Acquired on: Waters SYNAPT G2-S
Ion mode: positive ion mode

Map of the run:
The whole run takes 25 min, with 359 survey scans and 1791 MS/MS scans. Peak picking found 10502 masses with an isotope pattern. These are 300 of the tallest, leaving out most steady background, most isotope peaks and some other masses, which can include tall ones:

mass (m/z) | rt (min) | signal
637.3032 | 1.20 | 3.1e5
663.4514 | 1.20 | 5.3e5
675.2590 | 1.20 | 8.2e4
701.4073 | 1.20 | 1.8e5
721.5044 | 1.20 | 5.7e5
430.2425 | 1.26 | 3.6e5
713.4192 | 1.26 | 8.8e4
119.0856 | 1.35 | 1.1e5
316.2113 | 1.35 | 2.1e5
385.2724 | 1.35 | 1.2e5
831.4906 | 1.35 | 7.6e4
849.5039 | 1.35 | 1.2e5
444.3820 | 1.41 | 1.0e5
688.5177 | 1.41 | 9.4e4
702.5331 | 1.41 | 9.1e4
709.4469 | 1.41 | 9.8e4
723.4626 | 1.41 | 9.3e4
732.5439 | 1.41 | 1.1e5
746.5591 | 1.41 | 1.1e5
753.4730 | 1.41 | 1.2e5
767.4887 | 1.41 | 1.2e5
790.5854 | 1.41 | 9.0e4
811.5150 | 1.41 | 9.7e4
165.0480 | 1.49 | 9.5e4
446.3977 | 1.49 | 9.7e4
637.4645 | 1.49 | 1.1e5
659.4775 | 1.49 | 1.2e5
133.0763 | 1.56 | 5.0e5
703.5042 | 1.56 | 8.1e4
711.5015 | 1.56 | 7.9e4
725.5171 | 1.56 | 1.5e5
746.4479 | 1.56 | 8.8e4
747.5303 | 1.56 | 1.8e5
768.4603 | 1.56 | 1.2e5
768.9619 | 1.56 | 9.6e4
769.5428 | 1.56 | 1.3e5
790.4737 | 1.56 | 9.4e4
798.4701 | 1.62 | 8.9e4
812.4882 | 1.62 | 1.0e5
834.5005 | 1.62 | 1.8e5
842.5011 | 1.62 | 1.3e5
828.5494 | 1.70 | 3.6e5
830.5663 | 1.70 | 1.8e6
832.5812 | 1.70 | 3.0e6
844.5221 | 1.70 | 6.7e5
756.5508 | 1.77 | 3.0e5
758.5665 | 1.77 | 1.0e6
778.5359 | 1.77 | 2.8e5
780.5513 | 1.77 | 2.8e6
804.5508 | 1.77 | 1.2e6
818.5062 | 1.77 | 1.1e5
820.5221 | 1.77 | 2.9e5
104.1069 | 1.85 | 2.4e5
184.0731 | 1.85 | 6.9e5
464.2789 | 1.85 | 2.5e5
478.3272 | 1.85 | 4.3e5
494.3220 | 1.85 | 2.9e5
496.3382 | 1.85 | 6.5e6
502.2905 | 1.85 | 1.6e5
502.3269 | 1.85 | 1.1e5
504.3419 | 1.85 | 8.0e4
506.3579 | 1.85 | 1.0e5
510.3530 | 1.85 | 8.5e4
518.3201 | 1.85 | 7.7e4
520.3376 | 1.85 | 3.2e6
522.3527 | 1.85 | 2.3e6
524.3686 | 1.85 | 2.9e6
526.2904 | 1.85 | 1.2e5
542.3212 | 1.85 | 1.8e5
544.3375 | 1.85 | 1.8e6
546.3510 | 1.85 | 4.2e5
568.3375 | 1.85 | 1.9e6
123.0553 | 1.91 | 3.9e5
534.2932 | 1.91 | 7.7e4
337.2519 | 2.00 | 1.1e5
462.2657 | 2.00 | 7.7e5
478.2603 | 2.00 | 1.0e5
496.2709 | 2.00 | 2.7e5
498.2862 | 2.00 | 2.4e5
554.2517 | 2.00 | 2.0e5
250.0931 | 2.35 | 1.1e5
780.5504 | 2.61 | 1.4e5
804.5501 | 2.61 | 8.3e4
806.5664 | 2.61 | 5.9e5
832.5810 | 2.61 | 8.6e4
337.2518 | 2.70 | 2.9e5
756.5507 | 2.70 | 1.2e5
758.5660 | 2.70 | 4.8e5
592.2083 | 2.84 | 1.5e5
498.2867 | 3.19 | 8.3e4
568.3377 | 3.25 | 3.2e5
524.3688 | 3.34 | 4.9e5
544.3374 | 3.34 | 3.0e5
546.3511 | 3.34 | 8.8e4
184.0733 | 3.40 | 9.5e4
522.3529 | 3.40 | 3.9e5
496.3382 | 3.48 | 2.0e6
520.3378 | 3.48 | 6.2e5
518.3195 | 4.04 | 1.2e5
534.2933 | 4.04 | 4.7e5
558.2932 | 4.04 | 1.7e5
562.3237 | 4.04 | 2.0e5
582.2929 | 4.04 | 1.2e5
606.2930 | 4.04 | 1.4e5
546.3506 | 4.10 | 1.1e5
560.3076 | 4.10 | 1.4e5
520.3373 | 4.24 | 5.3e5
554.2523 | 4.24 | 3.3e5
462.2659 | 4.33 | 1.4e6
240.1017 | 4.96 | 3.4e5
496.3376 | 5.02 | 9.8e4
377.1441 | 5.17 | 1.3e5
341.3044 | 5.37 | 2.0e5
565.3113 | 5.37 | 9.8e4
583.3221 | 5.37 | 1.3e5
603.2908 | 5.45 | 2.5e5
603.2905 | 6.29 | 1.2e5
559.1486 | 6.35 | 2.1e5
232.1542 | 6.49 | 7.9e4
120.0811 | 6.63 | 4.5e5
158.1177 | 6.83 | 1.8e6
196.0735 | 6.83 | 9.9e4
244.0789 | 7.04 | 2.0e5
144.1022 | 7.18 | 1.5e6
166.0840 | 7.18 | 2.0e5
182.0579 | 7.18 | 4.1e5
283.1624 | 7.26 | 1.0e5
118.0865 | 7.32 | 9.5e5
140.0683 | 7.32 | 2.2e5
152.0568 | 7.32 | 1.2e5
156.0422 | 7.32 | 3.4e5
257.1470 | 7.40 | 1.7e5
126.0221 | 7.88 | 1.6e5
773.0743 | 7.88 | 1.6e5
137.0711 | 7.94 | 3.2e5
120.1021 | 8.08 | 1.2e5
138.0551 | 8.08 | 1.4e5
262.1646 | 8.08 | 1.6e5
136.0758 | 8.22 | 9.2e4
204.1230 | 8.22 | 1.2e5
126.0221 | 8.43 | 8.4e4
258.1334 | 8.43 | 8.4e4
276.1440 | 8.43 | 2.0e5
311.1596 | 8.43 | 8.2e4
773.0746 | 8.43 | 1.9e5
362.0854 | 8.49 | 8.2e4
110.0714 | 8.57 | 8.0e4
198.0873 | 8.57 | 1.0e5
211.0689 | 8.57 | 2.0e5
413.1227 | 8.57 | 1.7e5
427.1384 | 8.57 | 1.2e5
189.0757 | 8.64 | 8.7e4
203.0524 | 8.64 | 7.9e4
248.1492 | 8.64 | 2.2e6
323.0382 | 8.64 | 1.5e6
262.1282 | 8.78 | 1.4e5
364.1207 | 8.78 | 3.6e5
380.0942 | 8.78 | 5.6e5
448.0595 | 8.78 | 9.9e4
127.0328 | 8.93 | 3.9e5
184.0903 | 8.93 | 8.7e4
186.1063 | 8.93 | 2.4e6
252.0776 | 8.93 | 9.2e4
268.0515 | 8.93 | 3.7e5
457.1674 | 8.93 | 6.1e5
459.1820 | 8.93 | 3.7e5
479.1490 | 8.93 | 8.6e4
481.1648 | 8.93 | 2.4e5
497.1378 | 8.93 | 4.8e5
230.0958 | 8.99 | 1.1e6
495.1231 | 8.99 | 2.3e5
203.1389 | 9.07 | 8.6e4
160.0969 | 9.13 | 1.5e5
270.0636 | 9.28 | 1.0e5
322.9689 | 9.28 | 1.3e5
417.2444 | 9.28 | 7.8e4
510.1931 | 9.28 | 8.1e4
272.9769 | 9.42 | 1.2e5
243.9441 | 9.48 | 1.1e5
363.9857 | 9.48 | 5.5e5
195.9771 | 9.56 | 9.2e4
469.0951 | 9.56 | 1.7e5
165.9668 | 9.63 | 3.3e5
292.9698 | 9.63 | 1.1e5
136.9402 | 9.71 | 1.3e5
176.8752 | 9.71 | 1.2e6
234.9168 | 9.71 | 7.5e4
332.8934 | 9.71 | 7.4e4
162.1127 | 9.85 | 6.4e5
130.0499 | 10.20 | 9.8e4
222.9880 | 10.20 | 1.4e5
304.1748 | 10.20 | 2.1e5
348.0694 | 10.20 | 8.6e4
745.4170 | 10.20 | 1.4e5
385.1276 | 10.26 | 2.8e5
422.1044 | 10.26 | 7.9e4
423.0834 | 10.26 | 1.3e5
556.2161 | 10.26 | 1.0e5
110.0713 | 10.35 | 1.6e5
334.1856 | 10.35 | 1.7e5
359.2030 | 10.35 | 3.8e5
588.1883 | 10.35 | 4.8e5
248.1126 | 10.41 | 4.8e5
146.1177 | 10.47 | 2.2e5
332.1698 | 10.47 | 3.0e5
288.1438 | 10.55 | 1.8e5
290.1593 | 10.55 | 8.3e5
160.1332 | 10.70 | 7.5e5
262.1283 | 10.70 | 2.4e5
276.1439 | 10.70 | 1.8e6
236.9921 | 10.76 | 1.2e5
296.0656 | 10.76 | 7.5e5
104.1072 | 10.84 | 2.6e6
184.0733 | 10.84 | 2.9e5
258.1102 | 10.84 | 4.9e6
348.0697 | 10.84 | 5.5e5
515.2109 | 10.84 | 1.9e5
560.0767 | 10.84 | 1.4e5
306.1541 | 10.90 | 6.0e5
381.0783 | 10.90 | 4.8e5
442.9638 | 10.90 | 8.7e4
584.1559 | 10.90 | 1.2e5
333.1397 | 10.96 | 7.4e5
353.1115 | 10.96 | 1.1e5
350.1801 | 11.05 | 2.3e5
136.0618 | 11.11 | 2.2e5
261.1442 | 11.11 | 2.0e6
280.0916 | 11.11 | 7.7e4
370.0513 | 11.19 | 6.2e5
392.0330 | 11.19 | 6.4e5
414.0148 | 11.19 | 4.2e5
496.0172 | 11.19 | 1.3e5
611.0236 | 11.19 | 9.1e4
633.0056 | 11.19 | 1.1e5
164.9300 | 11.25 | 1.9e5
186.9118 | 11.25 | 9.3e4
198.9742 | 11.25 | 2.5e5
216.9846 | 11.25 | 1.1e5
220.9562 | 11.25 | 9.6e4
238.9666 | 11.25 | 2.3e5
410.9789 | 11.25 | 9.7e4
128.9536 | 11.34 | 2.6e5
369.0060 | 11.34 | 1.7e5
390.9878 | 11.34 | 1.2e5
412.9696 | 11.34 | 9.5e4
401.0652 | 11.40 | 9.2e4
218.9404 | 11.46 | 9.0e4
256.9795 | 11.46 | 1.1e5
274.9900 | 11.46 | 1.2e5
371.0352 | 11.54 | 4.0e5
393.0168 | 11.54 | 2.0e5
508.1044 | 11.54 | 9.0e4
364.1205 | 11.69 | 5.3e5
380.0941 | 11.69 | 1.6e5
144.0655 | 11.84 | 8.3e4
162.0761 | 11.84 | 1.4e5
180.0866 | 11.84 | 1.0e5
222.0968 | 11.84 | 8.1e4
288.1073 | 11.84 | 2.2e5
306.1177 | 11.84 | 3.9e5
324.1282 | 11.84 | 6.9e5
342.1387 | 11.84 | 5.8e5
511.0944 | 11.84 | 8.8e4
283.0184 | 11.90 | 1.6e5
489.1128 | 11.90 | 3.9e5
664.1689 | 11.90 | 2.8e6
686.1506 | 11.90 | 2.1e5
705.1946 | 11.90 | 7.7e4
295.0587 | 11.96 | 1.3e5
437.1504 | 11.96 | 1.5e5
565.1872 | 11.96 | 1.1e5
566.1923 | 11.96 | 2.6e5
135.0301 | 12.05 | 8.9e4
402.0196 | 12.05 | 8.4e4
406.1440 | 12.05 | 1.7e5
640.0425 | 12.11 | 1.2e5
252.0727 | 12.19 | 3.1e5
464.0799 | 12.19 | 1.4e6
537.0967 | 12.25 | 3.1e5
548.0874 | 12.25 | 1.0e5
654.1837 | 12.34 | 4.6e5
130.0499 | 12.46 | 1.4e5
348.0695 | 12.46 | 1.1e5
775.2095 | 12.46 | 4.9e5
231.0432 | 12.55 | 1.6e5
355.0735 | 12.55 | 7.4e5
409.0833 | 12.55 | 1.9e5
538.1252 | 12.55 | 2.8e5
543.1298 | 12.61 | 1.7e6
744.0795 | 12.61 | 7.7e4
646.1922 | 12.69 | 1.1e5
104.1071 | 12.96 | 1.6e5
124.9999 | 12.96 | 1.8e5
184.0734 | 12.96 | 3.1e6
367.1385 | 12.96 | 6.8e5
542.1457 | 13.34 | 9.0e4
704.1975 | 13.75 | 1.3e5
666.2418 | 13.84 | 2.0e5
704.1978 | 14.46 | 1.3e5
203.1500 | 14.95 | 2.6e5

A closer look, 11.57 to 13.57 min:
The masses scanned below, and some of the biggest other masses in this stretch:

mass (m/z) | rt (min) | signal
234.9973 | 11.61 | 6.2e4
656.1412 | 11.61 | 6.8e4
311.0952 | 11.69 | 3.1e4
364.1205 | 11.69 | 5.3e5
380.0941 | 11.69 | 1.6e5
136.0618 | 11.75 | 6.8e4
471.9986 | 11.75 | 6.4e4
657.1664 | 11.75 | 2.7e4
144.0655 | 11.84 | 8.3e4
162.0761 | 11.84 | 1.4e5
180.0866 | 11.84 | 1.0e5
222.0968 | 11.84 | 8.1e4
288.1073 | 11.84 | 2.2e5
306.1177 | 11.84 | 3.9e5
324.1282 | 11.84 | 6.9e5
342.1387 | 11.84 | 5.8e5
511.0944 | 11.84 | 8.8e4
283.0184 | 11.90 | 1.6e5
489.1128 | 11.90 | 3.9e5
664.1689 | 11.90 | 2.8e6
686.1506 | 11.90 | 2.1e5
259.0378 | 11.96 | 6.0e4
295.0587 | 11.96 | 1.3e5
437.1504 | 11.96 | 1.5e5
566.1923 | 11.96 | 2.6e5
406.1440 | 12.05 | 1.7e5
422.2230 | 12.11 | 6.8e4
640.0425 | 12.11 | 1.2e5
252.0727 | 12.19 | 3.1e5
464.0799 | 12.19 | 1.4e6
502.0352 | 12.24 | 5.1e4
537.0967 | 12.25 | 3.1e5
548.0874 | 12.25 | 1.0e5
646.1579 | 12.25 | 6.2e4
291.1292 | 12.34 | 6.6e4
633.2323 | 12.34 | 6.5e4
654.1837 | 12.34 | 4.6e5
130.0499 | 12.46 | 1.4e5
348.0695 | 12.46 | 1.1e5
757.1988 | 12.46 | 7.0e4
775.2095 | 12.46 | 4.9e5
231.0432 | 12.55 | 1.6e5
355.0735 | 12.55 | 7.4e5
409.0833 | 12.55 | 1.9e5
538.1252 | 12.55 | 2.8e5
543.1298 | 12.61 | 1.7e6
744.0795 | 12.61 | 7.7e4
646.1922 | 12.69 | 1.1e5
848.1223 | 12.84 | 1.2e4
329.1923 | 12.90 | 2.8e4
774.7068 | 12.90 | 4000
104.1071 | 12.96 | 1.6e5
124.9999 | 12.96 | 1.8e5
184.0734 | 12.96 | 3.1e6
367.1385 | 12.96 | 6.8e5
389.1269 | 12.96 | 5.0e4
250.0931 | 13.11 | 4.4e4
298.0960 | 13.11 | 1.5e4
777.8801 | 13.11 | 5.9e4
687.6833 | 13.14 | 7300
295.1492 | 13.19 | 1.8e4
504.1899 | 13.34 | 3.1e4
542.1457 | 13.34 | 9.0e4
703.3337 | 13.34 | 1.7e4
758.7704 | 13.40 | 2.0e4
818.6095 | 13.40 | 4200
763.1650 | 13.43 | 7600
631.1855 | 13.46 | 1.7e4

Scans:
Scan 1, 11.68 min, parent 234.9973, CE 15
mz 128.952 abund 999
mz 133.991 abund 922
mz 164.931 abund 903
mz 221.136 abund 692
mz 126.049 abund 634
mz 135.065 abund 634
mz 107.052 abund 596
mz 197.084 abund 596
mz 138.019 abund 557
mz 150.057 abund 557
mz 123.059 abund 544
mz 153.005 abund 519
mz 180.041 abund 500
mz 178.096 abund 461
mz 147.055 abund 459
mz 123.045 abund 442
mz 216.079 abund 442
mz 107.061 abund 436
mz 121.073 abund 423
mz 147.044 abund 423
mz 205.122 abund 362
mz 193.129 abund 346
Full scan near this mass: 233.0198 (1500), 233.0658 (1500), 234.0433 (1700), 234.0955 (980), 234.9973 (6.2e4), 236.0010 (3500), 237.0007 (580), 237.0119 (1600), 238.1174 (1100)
No formula scored well. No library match.

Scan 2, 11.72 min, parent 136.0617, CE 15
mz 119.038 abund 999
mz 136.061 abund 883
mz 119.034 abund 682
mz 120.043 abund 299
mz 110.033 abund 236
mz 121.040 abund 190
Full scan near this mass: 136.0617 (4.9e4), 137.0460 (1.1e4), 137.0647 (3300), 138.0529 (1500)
Ion formula C5H6N5+; adduct and structure open. This scan alone may not settle the call.

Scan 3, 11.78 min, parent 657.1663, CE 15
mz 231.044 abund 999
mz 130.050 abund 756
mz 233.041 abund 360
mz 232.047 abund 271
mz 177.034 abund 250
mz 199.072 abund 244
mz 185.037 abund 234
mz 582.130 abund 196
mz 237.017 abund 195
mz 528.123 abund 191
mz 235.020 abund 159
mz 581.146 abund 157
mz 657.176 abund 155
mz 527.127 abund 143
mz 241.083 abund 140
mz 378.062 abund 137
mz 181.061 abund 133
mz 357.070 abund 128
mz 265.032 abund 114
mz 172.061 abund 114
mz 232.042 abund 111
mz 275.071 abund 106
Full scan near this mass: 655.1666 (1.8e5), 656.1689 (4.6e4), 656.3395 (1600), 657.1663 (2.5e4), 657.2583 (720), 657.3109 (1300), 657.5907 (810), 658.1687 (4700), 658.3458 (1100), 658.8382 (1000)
Low-mass fragments fit 130.050 C5H8NO3+. No formula scored well. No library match.

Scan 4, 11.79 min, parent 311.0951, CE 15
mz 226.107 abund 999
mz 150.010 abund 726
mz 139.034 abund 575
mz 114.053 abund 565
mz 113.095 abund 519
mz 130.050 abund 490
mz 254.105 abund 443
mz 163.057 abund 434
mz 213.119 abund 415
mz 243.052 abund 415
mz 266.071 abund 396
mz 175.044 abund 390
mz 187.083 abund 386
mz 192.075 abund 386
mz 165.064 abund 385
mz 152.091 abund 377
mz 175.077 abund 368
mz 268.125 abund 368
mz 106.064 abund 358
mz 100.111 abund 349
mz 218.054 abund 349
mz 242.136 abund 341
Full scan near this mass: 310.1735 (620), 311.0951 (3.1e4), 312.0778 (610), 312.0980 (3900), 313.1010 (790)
Precursor loses H3PO4 to 213.119. Low-mass fragments fit 130.050 C5H8NO3+, 100.111 C6H14N+. No formula scored well. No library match.

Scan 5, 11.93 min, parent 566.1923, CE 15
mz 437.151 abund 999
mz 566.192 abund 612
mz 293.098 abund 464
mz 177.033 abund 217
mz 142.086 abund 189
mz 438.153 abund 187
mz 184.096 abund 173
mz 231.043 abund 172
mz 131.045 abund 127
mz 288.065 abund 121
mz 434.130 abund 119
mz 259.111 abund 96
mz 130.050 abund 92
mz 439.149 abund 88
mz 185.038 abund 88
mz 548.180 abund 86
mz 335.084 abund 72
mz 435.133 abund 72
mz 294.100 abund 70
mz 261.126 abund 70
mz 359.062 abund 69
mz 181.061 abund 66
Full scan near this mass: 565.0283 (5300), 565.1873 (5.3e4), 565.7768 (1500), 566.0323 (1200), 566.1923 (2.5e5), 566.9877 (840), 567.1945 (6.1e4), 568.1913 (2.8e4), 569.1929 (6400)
Precursor loses C5H7NO3 to 437.151. Low-mass fragments fit 130.050 C5H8NO3+. No formula scored well. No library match.

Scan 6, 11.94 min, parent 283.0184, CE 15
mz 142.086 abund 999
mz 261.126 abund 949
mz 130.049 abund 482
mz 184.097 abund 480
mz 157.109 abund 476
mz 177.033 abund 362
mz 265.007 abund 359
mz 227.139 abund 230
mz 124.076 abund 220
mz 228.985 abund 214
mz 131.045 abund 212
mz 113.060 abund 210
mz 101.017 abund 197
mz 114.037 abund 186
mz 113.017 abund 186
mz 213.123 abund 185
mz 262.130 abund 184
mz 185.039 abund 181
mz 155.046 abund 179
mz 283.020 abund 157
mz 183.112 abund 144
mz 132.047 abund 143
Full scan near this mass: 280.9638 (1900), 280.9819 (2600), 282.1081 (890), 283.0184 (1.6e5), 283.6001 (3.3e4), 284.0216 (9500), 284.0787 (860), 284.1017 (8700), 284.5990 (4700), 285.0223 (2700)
Ion formula probably C6H13NaO9P+. This scan alone may not settle the call. Some main peaks are unassigned, so the spectrum may be mixed.

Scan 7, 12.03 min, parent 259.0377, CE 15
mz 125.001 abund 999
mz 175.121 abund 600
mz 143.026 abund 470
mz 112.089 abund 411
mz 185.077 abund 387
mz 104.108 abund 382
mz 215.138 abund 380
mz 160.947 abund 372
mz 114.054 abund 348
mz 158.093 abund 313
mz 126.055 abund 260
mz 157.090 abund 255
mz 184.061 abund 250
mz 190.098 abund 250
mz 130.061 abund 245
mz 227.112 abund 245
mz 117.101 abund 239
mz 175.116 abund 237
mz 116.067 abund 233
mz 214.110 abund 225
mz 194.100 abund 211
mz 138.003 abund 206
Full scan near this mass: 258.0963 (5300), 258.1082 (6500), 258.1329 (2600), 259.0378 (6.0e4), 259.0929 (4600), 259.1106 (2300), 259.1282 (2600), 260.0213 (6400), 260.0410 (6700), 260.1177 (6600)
No formula scored well. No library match.

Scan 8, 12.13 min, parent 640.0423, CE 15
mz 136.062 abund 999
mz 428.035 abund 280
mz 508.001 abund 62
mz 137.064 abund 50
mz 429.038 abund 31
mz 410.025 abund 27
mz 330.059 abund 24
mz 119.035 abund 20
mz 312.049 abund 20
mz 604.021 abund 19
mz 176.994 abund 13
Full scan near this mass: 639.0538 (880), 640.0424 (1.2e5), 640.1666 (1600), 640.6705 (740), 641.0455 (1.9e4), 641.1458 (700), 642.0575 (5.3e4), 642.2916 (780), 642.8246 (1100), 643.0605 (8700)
[M+H]+ of C15H24N5O17P3; a weak lead is Nc1ncnc2c1ncn2C1OC(COP(=O)(O)OP(=O)(O)OCC(O)C(O)C(O)C=O)C(O)C1OP(=O)(O)O or something close to it. Class: Purine nucleotides.
Fragment ions: 136.062 = C5H6N5+
Candidates for C15H24N5O17P3 [M+H]+, with the chance of each: Nc1ncnc2c1ncn2C1OC(COP(=O)(O)OP(=O)(O)OCC(O)C(O)C(O)C=O)C(O)C1OP(=O)(O)O (0.14); Nc1ncnc2c1ncn2C1OC(COP(=O)(O)OP(=O)(O)OCC2OC(O)C(O)C2O)C(O)C1OP(=O)(O)O (0.05); ADP-ribose 2'-phosphate, Nc1ncnc2c1ncn2C1OC(COP(=O)(O)OP(=O)(O)OC2OC(CO)C(O)C2O)C(O)C1OP(=O)(O)O (0.03); not listed (0.78)

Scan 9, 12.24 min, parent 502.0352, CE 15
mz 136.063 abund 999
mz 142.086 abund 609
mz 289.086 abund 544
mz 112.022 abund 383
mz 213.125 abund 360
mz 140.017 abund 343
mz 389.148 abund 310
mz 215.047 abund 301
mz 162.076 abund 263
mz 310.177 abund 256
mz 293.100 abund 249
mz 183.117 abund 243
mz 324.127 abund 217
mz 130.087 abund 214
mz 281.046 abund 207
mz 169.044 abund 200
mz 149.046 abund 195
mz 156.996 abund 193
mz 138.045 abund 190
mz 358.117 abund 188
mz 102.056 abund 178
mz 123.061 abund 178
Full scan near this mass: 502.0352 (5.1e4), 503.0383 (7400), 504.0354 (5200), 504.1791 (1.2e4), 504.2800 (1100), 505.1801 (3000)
Low-mass fragments fit 130.087 C6H12NO2+, 102.056 C4H8NO2+. No formula scored well. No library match.

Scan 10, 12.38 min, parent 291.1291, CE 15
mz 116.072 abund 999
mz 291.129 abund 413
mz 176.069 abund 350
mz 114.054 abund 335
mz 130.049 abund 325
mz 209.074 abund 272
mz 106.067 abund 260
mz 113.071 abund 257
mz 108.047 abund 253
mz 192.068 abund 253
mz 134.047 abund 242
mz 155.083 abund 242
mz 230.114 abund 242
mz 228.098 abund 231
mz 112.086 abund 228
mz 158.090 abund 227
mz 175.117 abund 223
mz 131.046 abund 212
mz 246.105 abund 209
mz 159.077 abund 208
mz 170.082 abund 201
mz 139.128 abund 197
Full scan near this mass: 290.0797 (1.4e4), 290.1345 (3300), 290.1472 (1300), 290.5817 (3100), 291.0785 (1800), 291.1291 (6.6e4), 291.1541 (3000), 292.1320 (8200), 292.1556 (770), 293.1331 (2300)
Ion formula probably C10H19N4O6+. This scan alone may not settle the call.

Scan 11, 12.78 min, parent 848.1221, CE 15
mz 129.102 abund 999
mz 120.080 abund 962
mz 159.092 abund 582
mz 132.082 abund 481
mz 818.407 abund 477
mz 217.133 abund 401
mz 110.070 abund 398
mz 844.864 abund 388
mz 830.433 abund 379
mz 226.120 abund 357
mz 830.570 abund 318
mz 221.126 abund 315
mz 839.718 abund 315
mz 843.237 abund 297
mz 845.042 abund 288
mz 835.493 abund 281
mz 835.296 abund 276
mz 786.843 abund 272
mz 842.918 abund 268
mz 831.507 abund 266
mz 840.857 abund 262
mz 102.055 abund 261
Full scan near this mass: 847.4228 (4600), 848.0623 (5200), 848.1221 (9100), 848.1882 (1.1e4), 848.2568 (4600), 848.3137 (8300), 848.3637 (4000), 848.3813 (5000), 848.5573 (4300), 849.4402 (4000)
Low-mass fragments fit 159.092 C10H11N2+, 132.082 C9H10N+, 129.102 C6H13N2O+, 120.080 C8H10N+, 102.055 C4H8NO2+. Possible markers: 159.092 (tryptophan immonium), 120.080 (phenylalanine immonium). No formula scored well. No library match. The spectrum may be mixed.

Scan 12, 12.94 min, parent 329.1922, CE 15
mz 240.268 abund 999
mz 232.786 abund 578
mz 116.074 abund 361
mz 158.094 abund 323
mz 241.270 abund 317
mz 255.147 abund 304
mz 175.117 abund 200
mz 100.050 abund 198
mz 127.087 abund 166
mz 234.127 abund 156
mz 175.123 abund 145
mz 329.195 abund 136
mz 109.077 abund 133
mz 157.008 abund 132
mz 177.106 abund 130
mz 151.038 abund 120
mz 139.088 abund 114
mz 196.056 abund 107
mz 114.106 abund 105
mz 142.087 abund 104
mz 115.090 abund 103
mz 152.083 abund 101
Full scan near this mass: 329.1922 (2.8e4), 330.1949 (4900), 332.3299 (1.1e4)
Low-mass fragments fit 127.087 C6H11N2O+, 109.077 C6H9N2+. No formula scored well. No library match.

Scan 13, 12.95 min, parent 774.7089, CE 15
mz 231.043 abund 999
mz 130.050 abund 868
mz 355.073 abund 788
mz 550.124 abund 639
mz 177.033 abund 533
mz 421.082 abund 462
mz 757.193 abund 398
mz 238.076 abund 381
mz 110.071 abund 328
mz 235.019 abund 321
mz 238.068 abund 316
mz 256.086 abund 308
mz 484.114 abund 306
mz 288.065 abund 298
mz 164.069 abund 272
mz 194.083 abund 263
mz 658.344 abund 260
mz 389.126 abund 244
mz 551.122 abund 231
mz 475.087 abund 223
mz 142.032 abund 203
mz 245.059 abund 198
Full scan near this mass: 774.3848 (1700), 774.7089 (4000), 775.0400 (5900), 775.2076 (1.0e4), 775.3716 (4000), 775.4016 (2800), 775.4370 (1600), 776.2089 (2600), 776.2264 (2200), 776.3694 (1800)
Low-mass fragments fit 130.050 C5H8NO3+, 110.071 C5H8N3+. Possible markers: 110.071 (histidine immonium). No formula scored well. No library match. The spectrum may be mixed.

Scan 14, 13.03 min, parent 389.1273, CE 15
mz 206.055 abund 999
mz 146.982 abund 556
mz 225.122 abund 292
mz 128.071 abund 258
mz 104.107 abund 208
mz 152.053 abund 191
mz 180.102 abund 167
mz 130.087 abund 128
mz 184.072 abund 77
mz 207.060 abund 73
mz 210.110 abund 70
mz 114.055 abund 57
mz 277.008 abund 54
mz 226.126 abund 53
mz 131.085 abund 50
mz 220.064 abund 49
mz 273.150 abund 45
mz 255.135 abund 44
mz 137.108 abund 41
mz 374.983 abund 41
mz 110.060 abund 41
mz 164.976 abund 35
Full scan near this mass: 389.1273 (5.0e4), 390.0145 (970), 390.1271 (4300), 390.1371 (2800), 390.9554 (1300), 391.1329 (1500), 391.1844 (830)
Low-mass fragments fit 131.085 C10H11+, 130.087 C6H12NO2+, 128.071 C6H10NO2+, 114.055 C5H8NO2+, 104.107 C5H14NO+. Possible markers: 104.107 (choline). No formula scored well. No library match.

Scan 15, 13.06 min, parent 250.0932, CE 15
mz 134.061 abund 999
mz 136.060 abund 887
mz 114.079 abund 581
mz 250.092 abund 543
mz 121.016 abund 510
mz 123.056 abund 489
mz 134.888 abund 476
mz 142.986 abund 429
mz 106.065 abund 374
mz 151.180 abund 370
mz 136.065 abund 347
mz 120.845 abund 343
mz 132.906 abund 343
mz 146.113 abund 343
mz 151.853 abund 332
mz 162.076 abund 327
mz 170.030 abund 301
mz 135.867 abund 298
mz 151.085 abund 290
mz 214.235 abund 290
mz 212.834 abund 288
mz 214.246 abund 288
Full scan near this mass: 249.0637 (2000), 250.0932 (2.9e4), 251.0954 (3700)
Ion formula C10H12N5O3+; adduct and structure open. May be an in-source fragment. Some main peaks are unassigned, so the spectrum may be mixed.

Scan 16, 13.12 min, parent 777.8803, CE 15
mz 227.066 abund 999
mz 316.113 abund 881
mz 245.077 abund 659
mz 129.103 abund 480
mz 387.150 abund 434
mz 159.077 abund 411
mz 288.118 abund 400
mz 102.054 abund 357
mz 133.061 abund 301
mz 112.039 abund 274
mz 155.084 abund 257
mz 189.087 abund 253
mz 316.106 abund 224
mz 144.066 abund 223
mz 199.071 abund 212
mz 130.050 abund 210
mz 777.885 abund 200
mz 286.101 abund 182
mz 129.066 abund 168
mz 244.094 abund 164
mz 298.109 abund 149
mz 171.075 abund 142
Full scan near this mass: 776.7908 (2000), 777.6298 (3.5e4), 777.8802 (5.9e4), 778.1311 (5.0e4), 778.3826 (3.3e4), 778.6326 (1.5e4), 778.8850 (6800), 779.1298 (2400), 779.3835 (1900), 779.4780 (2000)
Low-mass fragments fit 144.066 C6H10NO3+, 130.050 C5H8NO3+, 129.103 C6H13N2O+, 129.066 C5H9N2O2+, 112.039 C5H6NO2+, 102.054 C4H8NO2+. No formula scored well. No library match. The spectrum may be mixed.

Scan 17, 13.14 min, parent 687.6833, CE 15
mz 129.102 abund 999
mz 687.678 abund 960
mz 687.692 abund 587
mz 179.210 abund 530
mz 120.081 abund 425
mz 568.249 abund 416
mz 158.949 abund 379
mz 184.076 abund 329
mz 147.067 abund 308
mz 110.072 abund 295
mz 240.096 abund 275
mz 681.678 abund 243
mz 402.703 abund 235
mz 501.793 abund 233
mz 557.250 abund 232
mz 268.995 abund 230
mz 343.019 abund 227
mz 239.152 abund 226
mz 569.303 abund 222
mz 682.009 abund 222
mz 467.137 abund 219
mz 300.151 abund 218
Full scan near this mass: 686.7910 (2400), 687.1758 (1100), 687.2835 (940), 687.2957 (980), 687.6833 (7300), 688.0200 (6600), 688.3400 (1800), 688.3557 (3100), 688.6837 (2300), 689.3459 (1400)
Low-mass fragments fit 120.081 C8H10N+. Possible markers: 120.081 (phenylalanine immonium). No formula scored well. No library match. The spectrum may be mixed.

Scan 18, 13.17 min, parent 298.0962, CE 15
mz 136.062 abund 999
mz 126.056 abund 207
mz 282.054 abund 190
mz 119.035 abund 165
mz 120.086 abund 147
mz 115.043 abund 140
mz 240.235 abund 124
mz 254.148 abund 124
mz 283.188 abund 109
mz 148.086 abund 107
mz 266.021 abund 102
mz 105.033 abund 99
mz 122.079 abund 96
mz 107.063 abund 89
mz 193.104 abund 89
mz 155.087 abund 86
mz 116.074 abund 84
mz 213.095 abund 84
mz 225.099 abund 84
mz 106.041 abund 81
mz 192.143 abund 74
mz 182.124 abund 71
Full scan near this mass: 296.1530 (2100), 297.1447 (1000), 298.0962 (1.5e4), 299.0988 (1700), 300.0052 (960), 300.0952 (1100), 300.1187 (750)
[M+H]+ of C11H15N5O3S; best candidate, uncertain: 5'-methylthioadenosine, CSCC1OC(n2cnc3c(N)ncnc32)C(O)C1O. This scan alone may not settle the call.
Fragment ions: 225.099 = C9H13N4O3+ (loss of C2H3NS); 148.086 = C8H10N3+ (loss of C3H6N2O3S); 136.062 = C5H6N5+ (loss of C6H10O3S); 126.056 = C6H8NO2+ (loss of C5H8N4OS); 119.035 = C5H3N4+ (loss of C6H13NO3S); 105.033 = C7H5O+ (loss of C4H11N5O2S)
Candidates for C11H15N5O3S [M+H]+, with the chance of each: 5'-methylthioadenosine, CSCC1OC(n2cnc3c(N)ncnc32)C(O)C1O (0.68); not listed (0.32)

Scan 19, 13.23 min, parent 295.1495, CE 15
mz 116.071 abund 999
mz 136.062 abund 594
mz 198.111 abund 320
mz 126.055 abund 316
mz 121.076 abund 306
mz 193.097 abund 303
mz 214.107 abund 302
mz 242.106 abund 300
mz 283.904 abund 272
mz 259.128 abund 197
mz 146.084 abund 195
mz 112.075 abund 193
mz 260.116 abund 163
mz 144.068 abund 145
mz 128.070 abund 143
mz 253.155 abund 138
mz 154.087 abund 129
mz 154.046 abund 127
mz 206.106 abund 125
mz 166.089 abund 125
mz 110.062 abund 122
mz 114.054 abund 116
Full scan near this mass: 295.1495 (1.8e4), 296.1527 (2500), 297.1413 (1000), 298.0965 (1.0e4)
Ion formula probably C11H23N2O7+. This scan alone may not settle the call.
Fragment ions: 259.128 = C11H19N2O5+ (loss of 2 H2O); 214.107 = C10H16NO4+; 206.106 = C11H14N2O2+•; 193.097 = C10H13N2O2+; 154.087 = C8H12NO2+; 146.084 = C9H10N2+•; 144.068 = C9H8N2+•; 126.055 = C6H8NO2+; 121.076 = C7H9N2+; 116.071 = C5H10NO2+ (loss of C6H13NO5)
Candidates for C11H22N2O7 [M+H]+, with the chance of each: NC(CCCNCC1(O)OCC(O)C(O)C1O)C(=O)O (0.04); NC(CCCNCC1(O)OC(CO)C(O)C1O)C(=O)O (in silico) (0.03); NC(CCCNCC(=O)C(O)C(O)C(O)CO)C(=O)O (in silico) (0.03); not listed (0.90)

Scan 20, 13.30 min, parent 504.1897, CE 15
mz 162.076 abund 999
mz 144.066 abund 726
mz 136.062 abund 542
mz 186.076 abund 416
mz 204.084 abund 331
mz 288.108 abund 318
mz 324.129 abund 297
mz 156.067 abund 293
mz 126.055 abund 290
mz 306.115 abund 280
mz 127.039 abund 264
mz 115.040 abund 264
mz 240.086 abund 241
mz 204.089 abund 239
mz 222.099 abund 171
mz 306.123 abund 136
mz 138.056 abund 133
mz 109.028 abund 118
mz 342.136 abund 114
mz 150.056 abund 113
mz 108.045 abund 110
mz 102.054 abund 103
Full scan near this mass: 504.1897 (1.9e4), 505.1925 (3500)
Precursor loses C6H12O6 to 324.129. Low-mass fragments fit 144.066 C6H10NO3+, 108.045 C6H6NO+. No formula scored well. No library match.

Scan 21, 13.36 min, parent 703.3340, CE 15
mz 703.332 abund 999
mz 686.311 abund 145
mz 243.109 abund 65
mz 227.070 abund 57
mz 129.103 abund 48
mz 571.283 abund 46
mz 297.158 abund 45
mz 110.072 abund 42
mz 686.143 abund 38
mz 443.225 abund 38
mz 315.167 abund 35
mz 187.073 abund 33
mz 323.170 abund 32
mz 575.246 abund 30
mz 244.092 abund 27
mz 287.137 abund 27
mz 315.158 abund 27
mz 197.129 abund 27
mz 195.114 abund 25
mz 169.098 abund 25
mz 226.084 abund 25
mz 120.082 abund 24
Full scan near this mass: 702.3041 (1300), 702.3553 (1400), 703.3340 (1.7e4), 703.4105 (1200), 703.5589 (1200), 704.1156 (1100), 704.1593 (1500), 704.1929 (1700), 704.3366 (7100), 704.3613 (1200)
Precursor loses NH3 to 686.311. Low-mass fragments fit 129.103 C6H13N2O+, 120.082 C8H10N+. Possible markers: 120.082 (phenylalanine immonium). No formula scored well. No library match. The spectrum may be mixed.

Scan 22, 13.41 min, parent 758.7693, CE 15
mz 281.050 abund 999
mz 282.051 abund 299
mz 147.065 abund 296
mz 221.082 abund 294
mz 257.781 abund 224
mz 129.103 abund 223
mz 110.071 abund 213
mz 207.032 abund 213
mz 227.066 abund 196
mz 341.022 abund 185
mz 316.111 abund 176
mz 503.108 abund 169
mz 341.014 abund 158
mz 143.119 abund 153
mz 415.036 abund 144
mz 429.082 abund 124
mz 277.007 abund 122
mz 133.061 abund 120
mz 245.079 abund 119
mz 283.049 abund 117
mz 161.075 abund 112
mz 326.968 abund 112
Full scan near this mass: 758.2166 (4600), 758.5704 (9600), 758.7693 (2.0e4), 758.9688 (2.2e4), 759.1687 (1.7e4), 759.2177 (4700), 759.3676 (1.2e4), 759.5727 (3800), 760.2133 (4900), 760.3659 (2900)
Low-mass fragments fit 129.103 C6H13N2O+, 110.071 C5H8N3+. Possible markers: 110.071 (histidine immonium). No formula scored well. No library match. The spectrum may be mixed.

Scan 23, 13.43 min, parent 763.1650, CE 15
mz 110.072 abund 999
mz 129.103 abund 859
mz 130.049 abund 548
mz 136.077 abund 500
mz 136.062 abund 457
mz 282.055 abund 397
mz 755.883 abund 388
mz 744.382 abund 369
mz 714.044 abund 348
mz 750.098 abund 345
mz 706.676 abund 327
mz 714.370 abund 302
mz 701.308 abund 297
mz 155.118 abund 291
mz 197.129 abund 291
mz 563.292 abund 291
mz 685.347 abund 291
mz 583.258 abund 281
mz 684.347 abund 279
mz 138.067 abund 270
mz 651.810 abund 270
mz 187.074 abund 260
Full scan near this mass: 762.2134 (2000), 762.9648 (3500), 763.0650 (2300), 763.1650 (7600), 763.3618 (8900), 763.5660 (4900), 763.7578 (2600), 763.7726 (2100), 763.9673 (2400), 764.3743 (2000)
Low-mass fragments fit 155.118 C8H15N2O+, 130.049 C5H8NO3+, 129.103 C6H13N2O+. No formula scored well. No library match. The spectrum may be mixed.

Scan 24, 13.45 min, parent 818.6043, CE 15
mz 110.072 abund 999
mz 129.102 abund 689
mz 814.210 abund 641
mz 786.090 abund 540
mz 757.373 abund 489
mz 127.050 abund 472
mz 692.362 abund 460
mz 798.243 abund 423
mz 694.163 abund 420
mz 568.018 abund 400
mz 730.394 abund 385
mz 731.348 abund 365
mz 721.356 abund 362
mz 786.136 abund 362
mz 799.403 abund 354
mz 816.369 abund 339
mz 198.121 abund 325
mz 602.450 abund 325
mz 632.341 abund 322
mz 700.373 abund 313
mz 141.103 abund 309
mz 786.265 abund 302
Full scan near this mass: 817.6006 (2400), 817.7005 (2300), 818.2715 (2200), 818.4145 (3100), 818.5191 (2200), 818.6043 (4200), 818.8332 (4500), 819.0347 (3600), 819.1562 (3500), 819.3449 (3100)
Low-mass fragments fit 141.103 C7H13N2O+, 127.050 C5H7N2O2+. No formula scored well. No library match. The spectrum may be mixed.

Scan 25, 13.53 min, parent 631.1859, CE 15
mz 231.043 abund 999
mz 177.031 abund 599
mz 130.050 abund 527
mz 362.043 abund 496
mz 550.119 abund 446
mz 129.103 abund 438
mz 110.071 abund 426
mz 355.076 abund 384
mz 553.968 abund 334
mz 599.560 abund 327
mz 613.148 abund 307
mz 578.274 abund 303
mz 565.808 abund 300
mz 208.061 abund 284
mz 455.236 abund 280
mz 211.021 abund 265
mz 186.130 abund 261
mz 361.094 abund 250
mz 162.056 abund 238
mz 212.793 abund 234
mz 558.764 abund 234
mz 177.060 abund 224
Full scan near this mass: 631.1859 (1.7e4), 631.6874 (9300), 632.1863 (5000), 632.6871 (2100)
Low-mass fragments fit 130.050 C5H8NO3+, 129.103 C6H13N2O+. No formula scored well. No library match. The spectrum may be mixed.

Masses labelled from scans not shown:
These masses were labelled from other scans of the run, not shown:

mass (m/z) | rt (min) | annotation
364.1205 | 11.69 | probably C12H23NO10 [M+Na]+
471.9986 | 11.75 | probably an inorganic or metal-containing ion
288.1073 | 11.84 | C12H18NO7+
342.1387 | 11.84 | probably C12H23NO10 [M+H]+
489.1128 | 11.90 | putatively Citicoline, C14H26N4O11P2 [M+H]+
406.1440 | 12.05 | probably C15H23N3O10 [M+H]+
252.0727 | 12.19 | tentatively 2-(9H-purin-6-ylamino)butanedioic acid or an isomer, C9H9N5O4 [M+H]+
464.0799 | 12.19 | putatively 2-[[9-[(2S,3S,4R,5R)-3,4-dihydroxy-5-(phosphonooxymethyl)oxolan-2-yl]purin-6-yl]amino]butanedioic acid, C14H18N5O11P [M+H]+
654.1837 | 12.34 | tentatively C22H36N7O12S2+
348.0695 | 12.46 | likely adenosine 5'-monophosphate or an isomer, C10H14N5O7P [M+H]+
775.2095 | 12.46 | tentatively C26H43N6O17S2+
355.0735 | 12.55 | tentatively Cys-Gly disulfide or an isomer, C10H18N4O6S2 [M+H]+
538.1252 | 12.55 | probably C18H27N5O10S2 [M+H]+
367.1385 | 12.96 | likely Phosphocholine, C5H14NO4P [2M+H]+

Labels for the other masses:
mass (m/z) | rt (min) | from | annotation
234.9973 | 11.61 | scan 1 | unknown
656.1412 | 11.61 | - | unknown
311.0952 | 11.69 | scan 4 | unknown
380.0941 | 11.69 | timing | probably [M+K]+ of the molecule that gives 364.1205 (C12H23NO10)
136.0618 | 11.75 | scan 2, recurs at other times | probably C5H6N5+ (perhaps background, or a peak's tail)
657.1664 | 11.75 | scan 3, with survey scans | probably an isotope peak of 655.1670
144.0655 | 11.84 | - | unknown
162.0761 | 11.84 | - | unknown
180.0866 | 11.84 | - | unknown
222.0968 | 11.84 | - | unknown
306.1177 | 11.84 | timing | probably [M+H-2H2O]+ of the molecule that gives 342.1387 (C12H23NO10)
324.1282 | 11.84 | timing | probably [M+H-H2O]+ of the molecule that gives 342.1387 (C12H23NO10)
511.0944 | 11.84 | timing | probably [M+Na]+ of the molecule that gives 489.1128 (putatively Citicoline)
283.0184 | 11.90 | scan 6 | tentatively C6H13NaO9P+ (the spectrum may be mixed)
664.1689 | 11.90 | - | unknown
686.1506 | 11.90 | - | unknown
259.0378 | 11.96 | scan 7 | unknown
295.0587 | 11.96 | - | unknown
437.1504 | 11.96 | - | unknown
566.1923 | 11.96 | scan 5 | unknown
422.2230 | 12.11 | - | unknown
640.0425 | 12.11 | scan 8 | tentatively Nc1ncnc2c1ncn2C1OC(COP(=O)(O)OP(=O)(O)OCC(O)C(O)C(O)C=O)C(O)C1OP(=O)(O)O or an isomer, C15H24N5O17P3 [M+H]+
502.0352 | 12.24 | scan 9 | unknown
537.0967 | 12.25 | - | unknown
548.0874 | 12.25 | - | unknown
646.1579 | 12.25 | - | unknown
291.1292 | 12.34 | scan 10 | tentatively C10H19N4O6+
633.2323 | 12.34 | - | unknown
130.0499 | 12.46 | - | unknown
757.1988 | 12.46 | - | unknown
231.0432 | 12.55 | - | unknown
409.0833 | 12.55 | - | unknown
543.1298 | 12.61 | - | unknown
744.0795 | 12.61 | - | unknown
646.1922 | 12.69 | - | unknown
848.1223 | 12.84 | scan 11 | unknown
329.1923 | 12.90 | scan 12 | unknown
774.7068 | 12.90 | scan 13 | unknown
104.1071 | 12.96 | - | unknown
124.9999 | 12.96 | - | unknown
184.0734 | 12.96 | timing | probably [M+H]+ of the molecule that gives 367.1385 (likely Phosphocholine)
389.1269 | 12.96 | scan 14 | unknown
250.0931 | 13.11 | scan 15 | probably C10H12N5O3+ (the spectrum may be mixed)
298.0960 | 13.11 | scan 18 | tentatively 5'-methylthioadenosine, C11H15N5O3S [M+H]+
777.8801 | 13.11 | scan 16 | unknown
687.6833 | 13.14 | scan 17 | unknown
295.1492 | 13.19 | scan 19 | tentatively C11H23N2O7+
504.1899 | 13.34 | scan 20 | unknown
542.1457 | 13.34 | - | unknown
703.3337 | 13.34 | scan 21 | unknown
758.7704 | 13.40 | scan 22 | unknown
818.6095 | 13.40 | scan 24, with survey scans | probably an isotope peak of 818.1068
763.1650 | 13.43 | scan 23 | unknown
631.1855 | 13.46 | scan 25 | unknown

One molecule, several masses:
- At 11.69 min, 2 masses probably come from one molecule, C12H23NO10: 364.1205 [M+Na]+ and 380.0941 [M+K]+.
- At 11.84 min, 3 masses probably come from one molecule, C12H23NO10: 342.1387 [M+H]+, 324.1282 [M+H-H2O]+ and 306.1177 [M+H-2H2O]+.
- At 11.90 min, 2 masses probably come from one molecule, putatively Citicoline (C14H26N4O11P2): 489.1128 [M+H]+ and 511.0944 [M+Na]+.
- At 12.96 min, 2 masses probably come from one molecule, likely Phosphocholine (C5H14NO4P): 367.1385 [2M+H]+ and 184.0734 [M+H]+.